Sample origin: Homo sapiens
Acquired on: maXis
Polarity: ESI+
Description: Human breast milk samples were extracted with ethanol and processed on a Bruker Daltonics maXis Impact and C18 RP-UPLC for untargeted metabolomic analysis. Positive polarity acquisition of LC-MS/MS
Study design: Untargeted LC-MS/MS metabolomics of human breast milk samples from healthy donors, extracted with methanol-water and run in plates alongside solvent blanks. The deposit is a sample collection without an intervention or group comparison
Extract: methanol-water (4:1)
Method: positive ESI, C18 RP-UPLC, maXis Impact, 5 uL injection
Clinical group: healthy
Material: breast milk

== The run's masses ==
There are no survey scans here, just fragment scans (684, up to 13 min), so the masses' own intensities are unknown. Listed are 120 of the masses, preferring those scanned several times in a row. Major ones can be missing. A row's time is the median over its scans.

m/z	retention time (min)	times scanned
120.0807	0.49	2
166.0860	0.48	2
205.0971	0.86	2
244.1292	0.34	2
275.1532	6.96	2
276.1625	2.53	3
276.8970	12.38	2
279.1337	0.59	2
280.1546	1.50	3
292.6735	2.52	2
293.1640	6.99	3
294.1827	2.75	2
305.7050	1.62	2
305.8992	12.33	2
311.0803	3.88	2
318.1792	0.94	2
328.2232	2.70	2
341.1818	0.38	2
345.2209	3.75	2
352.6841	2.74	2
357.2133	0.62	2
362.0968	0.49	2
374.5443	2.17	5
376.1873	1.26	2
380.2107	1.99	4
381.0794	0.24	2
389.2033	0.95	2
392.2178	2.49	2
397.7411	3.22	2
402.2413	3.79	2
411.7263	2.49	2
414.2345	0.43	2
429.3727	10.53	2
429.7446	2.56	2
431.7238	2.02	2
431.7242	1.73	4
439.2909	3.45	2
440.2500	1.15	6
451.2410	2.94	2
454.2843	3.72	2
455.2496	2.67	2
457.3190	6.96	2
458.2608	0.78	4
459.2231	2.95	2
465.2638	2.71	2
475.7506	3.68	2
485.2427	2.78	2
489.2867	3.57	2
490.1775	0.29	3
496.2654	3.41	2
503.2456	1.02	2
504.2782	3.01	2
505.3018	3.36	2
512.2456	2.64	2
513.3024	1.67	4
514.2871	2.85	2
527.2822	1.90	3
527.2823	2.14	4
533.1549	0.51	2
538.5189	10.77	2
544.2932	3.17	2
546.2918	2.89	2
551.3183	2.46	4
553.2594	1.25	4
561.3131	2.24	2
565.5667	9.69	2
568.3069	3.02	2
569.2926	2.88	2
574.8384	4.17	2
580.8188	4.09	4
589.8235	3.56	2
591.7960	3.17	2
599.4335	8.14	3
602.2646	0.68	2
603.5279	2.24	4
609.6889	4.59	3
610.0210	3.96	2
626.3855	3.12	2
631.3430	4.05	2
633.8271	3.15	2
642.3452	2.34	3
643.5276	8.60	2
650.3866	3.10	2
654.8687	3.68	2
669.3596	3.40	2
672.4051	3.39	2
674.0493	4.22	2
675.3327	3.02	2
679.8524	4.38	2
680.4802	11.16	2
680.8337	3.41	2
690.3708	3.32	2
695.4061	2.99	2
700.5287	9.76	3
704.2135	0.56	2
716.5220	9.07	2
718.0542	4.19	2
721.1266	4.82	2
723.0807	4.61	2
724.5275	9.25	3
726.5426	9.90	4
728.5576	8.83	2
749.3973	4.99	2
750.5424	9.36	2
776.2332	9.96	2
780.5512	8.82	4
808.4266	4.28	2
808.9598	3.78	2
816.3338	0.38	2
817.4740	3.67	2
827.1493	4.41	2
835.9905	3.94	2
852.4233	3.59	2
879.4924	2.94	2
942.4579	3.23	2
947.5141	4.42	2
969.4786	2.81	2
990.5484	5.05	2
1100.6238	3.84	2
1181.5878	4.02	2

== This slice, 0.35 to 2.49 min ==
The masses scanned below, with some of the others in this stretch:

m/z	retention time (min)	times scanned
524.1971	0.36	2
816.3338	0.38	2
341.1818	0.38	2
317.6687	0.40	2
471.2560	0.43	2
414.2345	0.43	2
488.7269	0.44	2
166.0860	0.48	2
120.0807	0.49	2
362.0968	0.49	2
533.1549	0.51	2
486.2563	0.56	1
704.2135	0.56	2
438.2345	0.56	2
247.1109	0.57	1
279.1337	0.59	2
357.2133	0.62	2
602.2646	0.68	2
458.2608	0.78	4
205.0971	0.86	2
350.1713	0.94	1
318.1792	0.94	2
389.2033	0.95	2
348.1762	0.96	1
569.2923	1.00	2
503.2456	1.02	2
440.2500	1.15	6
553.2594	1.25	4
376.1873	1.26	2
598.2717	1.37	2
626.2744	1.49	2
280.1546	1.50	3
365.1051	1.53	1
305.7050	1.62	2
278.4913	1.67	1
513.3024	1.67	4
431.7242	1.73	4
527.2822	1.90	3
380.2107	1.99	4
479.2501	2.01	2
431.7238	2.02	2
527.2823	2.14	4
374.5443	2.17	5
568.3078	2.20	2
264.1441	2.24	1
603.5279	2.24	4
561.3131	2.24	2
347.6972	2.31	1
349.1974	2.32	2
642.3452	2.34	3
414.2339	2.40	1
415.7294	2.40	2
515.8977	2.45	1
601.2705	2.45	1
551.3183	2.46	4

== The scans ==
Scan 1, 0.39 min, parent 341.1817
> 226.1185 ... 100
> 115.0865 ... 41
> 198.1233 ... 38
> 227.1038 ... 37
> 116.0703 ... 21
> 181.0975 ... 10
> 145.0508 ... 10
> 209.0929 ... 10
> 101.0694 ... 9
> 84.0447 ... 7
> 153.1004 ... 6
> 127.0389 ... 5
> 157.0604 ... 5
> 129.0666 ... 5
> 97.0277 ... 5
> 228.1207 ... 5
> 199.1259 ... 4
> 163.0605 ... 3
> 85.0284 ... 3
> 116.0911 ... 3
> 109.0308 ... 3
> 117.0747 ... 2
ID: [M+H]+ of C15H24N4O5; probably Pro-Gln-Pro, NC(=O)CCC(NC(=O)C1CCCN1)C(=O)N1CCCC1C(=O)O or a near isomer. Likely class: Polypeptides.
Peak formulas, by exact mass:
  84.0447 = C4H6NO+
  97.0277 = C5H5O2+
  115.0865 = C5H11N2O+
  116.0703 = C5H10NO2+
  127.0389 = C6H7O3+
  129.0666 = C5H9N2O2+
  145.0508 = C7H5N4+
  157.0604 = C6H9N2O3+
  181.0975 = C9H13N2O2+
  198.1233 = C9H16N3O2+
  209.0929 = C10H13N2O3+
  227.1038 = C10H15N2O4+

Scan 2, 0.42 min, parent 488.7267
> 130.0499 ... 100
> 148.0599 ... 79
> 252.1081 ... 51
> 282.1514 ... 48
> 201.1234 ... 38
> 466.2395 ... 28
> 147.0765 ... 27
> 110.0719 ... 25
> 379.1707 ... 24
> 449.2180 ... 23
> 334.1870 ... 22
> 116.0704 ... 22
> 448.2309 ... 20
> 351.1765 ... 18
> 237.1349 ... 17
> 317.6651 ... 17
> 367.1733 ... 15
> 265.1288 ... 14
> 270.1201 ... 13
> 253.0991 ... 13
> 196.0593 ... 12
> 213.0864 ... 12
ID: Low-mass fragments fit 147.0765 C5H11N2O3+, 130.0499 C5H8NO3+, 116.0704 C5H10NO2+.

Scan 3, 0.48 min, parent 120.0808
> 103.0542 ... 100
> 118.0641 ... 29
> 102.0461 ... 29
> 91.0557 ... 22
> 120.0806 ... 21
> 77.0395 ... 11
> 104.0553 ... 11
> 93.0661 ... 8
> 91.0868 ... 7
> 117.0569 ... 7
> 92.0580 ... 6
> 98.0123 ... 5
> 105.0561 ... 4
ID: The ion is C8H10N+. A better scan would help confirm this.
Peak formulas, by exact mass:
  77.0395 = C6H5+ loss of C2H5N
  102.0461 = C8H6+•
  103.0542 = C8H7+ loss of NH3
  120.0806 = precursor

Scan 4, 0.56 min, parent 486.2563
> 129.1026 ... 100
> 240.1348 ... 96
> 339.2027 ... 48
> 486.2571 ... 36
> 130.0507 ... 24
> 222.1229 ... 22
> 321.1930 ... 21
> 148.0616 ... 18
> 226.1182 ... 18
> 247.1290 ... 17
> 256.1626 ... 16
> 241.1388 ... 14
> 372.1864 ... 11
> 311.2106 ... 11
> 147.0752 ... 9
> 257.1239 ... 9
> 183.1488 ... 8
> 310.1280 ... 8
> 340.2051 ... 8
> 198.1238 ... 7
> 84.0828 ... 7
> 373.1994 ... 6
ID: C21H36N5O8+; most likely C21H35N5O8 as [M+H]+. No structure assigned. Likely class: Polypeptides.
Peak formulas, by exact mass:
  129.1026 = C6H13N2O+
  130.0507 = C5H8NO3+
  148.0616 = C6H6N5+
  183.1488 = C10H19N2O+
  198.1238 = C9H16N3O2+
  222.1229 = C11H16N3O2+
  240.1348 = C11H18N3O3+
  247.1290 = C10H19N2O5+
  256.1626 = C7H22N5O5+
  310.1280 = C15H20NO6+
  321.1930 = C16H25N4O3+
  372.1864 = C15H26N5O6+
  486.2571 = precursor
Structure candidates for C21H35N5O8 [M+H]+, most likely first:
  CC(C)C(NC(=O)C(CCCCN)NC(=O)C1CCC(=O)N1)C(=O)NC(CCC(=O)O)C(=O)O (in silico) 0.17
  not listed 0.83

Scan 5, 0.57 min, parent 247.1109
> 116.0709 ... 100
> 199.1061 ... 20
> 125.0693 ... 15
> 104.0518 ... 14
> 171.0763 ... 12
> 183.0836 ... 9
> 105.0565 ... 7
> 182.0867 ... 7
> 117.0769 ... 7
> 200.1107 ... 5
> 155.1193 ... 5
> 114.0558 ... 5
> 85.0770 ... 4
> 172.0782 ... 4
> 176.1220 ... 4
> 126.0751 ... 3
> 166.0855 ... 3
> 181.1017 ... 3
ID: [M+H]+ of C10H18N2O3S; probably Methionylproline, CSCCC(N)C(=O)N1CCCC1C(=O)O or a near isomer.
Peak formulas, by exact mass:
  85.0770 = C4H9N2+
  114.0558 = C5H8NO2+
  116.0709 = C5H10NO2+
  171.0763 = C7H11N2O3+ loss of C3H8S

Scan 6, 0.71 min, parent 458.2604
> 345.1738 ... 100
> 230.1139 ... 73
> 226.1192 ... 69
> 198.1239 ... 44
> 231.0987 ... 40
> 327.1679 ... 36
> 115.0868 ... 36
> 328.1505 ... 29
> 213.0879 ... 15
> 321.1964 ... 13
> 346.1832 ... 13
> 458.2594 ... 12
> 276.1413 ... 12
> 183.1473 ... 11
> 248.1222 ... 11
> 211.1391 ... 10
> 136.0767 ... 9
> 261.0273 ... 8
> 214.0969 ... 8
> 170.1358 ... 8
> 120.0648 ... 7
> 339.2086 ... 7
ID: C20H36N5O7+; most likely C20H35N5O7 as [M+H]+. No structure assigned. Likely class: Polypeptides.
Peak formulas, by exact mass:
  115.0868 = C5H11N2O+
  120.0648 = C4H10NO3+
  136.0767 = C8H10NO+
  198.1239 = C9H16N3O2+
  211.1391 = C6H19N4O4+
  213.0879 = C9H13N2O4+
  214.0969 = C12H12N3O+
  230.1139 = C9H16N3O4+
  231.0987 = C9H15N2O5+
  321.1964 = C19H23N5+•
  328.1505 = C14H22N3O6+
  346.1832 = C14H26N4O6+•
  458.2594 = precursor
Structure candidates for C20H35N5O7 [M+H]+, most likely first:
  CCC(C)C(N)C(=O)N1CCCC1C(=O)NC(CCC(N)=O)C(=O)NC(C(=O)O)C(C)O (in silico) 0.08
  CC(C)CC(N)C(=O)N1CCCC1C(=O)NC(CCC(N)=O)C(=O)NC(C(=O)O)C(C)O (in silico) 0.04
  not listed 0.88

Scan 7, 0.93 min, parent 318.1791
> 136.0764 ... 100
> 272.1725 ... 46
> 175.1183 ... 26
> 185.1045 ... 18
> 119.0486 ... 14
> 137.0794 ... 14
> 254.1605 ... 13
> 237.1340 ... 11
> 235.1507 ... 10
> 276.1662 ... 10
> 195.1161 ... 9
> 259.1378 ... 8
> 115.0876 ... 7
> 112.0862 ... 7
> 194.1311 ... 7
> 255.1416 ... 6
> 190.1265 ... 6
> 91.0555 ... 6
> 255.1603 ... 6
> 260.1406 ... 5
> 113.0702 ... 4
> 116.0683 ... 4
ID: Low-mass fragments fit 136.0764 C8H10NO+, 112.0862 C5H10N3+. Possible markers: 136.0764 (tyrosine immonium).

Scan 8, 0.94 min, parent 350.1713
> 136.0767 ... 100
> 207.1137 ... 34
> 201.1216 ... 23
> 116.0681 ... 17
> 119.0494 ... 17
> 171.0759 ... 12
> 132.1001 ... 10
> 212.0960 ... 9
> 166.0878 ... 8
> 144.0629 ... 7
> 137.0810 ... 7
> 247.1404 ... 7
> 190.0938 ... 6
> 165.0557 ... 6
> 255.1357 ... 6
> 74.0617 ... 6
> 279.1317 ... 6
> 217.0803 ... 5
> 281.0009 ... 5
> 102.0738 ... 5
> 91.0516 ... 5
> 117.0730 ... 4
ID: C17H24N3O5+; most likely C17H23N3O5 as [M+H]+. No structure assigned.
Peak formulas, by exact mass:
  119.0494 = C8H7O+
  136.0767 = C8H10NO+
  171.0759 = C7H11N2O3+
  207.1137 = C11H15N2O2+
Structure candidates for C17H23N3O5 [M+H]+, most likely first:
  Tyr-Ala-Pro, CC(NC(=O)C(N)Cc1ccc(O)cc1)C(=O)N1CCCC1C(=O)O 0.19
  Ala-Tyr-Pro, CC(N)C(=O)NC(Cc1ccc(O)cc1)C(=O)N1CCCC1C(=O)O 0.10
  not listed 0.71

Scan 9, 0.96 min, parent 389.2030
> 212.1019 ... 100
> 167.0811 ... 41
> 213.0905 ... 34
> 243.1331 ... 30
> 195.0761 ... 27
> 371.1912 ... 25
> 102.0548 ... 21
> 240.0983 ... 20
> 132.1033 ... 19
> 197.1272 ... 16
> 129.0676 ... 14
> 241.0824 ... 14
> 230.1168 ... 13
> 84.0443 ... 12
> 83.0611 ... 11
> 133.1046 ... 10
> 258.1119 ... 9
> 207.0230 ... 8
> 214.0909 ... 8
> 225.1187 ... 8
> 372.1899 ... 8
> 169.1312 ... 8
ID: The ion is C16H29N4O7+.
Peak formulas, by exact mass:
  83.0611 = C4H7N2+
  84.0443 = C4H6NO+
  102.0548 = C4H8NO2+
  167.0811 = C8H11N2O2+
  195.0761 = C9H11N2O3+
  213.0905 = C14H13O2+
  225.1187 = C6H17N4O5+
  230.1168 = C14H16NO2+
  240.0983 = C10H14N3O4+
  241.0824 = C10H13N2O5+
  243.1331 = C11H19N2O4+
  258.1119 = C15H16NO3+
  371.1912 = C16H27N4O6+ loss of H2O

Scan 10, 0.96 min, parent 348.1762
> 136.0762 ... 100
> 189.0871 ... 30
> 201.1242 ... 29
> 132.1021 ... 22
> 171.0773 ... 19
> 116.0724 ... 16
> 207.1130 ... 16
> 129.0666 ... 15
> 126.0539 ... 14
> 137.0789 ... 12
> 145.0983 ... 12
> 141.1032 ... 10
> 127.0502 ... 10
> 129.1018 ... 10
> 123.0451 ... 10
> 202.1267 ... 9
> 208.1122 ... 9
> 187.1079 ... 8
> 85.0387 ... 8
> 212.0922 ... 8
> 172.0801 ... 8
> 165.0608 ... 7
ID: C14H26N3O7+; most likely C14H25N3O7 as [M+H]+. No structure assigned. A better scan would help confirm this.
Peak formulas, by exact mass:
  123.0451 = C7H7O2+
  127.0502 = C5H7N2O2+
  129.0666 = C5H9N2O2+
  129.1018 = C6H13N2O+
  132.1021 = C6H14NO2+
  136.0762 = C8H10NO+
  141.1032 = C7H13N2O+
  171.0773 = C7H11N2O3+
  187.1079 = C8H15N2O3+
  189.0871 = C7H13N2O4+
  201.1242 = C9H17N2O3+
  207.1130 = C11H15N2O2+
  212.0922 = C10H14NO4+

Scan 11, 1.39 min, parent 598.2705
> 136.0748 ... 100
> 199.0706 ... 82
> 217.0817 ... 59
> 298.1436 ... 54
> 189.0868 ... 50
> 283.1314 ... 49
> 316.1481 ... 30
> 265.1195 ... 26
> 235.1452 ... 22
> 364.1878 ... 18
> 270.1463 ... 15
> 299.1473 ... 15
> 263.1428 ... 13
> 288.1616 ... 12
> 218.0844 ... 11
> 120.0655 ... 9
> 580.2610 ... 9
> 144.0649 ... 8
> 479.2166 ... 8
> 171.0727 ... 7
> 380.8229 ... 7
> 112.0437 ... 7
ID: Low-mass fragments fit 144.0649 C6H10NO3+, 120.0655 C4H10NO3+.

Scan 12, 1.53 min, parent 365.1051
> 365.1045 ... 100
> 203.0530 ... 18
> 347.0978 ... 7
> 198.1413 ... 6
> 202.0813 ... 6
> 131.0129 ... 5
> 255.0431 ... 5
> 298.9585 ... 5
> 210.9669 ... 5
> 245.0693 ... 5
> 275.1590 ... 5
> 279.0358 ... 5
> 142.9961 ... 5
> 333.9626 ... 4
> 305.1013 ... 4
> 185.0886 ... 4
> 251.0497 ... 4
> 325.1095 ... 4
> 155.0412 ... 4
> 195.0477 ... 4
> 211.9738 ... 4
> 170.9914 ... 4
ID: Ion formula probably C12H22NaO11+.

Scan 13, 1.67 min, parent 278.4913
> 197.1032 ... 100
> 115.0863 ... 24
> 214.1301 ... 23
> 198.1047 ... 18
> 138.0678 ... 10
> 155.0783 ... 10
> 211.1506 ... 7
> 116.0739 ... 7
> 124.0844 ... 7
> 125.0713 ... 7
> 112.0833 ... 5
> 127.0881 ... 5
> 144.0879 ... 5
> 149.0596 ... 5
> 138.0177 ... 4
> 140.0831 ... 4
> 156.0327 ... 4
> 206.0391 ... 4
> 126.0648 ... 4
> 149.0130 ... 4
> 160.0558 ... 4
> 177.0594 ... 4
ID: Not annotated.

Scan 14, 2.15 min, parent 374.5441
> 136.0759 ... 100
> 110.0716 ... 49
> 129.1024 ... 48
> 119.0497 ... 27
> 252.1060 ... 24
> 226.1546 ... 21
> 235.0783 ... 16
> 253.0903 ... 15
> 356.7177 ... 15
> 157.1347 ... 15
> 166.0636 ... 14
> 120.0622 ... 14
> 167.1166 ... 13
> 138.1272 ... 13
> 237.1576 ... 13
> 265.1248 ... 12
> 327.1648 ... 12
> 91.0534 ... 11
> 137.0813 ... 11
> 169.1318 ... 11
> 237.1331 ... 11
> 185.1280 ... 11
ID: Low-mass fragments fit 138.1272 C9H16N+, 136.0759 C8H10NO+, 129.1024 C6H13N2O+, 91.0534 C7H7+. Possible markers: 136.0759 (tyrosine immonium).

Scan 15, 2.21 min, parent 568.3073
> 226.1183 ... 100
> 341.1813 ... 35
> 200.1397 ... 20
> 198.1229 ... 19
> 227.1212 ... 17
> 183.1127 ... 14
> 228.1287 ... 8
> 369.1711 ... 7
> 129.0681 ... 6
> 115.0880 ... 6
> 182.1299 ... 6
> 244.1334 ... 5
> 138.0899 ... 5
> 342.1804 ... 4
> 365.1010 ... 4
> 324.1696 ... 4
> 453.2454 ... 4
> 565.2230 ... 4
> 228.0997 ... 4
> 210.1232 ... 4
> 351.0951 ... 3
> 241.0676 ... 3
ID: Ion formula probably C25H42N7O8+. Another ion of the same compound would help confirm this.
Peak formulas, by exact mass:
  183.1127 = C9H15N2O2+
  198.1229 = C9H16N3O2+
  200.1397 = C9H18N3O2+
  244.1334 = C15H18NO2+
  341.1813 = C15H25N4O5+
  342.1804 = C19H24N3O3+

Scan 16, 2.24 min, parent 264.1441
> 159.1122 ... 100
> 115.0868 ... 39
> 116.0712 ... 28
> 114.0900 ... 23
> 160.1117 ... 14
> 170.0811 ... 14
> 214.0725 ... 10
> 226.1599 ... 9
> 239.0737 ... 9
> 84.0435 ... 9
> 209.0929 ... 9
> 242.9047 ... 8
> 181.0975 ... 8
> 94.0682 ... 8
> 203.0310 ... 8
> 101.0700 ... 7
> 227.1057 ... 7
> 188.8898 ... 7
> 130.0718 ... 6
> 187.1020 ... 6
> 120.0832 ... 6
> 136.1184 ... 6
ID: Low-mass fragments fit 116.0712 C5H10NO2+, 115.0868 C5H11N2O+.

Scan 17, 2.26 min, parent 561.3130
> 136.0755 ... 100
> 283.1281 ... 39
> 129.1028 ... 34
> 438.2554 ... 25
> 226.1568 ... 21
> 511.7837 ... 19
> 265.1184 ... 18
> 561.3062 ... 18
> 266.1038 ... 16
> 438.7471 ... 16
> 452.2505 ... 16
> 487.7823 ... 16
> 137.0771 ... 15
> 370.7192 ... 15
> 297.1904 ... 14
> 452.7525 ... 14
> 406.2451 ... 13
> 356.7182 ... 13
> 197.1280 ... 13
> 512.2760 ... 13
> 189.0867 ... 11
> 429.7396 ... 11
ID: Low-mass fragments fit 129.1028 C6H13N2O+.

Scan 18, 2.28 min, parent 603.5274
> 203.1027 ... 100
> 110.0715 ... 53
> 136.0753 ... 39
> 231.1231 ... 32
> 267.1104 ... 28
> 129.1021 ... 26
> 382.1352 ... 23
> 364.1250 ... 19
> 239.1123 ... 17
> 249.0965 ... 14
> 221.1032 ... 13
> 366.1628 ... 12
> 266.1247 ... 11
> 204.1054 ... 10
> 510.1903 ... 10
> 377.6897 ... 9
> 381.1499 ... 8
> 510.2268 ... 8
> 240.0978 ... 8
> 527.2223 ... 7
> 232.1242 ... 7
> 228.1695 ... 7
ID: No confident match or formula.

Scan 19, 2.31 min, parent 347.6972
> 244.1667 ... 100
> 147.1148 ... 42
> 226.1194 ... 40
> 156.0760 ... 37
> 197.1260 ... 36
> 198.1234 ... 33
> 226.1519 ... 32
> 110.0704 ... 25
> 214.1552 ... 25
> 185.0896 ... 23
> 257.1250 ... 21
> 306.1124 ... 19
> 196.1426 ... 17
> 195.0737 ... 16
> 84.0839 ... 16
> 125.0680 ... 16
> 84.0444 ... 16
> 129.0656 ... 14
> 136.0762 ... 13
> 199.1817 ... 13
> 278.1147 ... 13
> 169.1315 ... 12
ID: Low-mass fragments fit 136.0762 C8H10NO+, 129.0656 C5H9N2O2+, 84.0444 C4H6NO+. Possible markers: 84.0444 (glutamate or glutamine fragment).

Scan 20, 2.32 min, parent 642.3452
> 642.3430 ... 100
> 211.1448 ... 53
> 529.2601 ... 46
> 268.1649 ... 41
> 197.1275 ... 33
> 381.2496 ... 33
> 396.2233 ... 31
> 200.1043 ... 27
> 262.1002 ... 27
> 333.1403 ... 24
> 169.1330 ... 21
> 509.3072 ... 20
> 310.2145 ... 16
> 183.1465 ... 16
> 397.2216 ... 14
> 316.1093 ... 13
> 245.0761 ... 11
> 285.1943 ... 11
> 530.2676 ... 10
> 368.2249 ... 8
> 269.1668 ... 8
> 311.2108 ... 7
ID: Not annotated.

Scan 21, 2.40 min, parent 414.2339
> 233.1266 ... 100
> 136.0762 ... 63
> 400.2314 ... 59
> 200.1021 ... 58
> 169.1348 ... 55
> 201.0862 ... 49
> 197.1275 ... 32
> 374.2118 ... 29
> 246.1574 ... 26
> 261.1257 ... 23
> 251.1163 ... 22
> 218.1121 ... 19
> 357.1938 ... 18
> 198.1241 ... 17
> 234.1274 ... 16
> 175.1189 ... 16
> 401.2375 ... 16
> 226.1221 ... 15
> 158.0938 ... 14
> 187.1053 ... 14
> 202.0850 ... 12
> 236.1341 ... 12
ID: Low-mass fragments fit 136.0762 C8H10NO+. Possible markers: 136.0762 (tyrosine immonium).

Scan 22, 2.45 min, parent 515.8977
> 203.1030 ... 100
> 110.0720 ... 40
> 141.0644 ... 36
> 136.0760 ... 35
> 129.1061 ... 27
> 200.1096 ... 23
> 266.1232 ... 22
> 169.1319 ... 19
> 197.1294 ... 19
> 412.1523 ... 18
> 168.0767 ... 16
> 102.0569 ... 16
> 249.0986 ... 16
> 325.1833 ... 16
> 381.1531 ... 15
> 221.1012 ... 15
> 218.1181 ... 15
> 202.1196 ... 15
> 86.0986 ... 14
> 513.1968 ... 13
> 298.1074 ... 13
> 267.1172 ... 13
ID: Low-mass fragments fit 168.0767 C7H10N3O2+, 136.0760 C8H10NO+. Possible markers: 136.0760 (tyrosine immonium).

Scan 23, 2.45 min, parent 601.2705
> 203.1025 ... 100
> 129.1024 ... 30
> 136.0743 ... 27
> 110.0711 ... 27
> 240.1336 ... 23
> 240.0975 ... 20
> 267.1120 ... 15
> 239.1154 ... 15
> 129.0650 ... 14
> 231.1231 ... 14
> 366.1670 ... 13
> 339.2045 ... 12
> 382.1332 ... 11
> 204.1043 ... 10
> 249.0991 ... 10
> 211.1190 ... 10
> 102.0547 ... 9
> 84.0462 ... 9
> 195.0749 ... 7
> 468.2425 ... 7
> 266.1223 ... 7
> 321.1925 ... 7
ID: Low-mass fragments fit 129.1024 C6H13N2O+, 110.0711 C5H8N3+, 102.0547 C4H8NO2+. Possible markers: 110.0711 (histidine immonium).

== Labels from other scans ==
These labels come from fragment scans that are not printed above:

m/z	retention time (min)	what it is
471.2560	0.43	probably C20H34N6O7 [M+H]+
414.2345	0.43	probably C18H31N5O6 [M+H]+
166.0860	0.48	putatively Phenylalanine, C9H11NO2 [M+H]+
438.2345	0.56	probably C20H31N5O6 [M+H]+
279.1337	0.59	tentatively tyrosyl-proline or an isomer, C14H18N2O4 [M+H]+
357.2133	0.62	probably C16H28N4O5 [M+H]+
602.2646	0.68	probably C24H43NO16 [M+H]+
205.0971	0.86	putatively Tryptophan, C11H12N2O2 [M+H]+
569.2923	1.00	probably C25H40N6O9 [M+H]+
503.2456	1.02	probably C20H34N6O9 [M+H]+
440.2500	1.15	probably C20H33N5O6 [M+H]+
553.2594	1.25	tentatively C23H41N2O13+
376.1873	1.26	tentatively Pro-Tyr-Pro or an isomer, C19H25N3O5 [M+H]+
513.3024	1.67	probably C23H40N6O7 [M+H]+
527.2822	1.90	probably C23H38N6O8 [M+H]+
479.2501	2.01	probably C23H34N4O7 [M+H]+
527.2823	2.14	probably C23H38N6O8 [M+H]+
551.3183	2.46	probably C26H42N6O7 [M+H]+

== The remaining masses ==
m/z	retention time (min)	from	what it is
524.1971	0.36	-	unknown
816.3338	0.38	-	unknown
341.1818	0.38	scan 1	likely Pro-Gln-Pro or an isomer, C15H24N4O5 [M+H]+
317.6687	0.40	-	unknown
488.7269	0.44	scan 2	unknown
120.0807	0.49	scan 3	probably C8H10N+
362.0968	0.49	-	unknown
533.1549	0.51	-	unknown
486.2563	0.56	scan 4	probably C21H35N5O8 [M+H]+
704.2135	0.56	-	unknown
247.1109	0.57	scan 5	likely Methionylproline or an isomer, C10H18N2O3S [M+H]+
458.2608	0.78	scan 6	probably C20H35N5O7 [M+H]+
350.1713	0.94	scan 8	probably C17H23N3O5 [M+H]+
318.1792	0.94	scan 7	unknown
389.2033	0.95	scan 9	C16H29N4O7+
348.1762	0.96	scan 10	probably C14H25N3O7 [M+H]+
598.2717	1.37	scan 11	unknown
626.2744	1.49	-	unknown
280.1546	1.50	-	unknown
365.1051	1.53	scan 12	tentatively C12H22NaO11+
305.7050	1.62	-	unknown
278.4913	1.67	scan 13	unknown
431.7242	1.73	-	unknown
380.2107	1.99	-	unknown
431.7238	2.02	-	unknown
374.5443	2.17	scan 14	unknown
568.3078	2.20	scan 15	tentatively C25H42N7O8+
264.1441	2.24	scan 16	unknown
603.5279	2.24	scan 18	unknown
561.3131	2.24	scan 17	unknown
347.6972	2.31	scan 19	unknown
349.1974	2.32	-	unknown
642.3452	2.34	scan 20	unknown
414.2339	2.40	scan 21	unknown
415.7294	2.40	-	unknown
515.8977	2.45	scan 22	unknown
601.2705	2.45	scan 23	unknown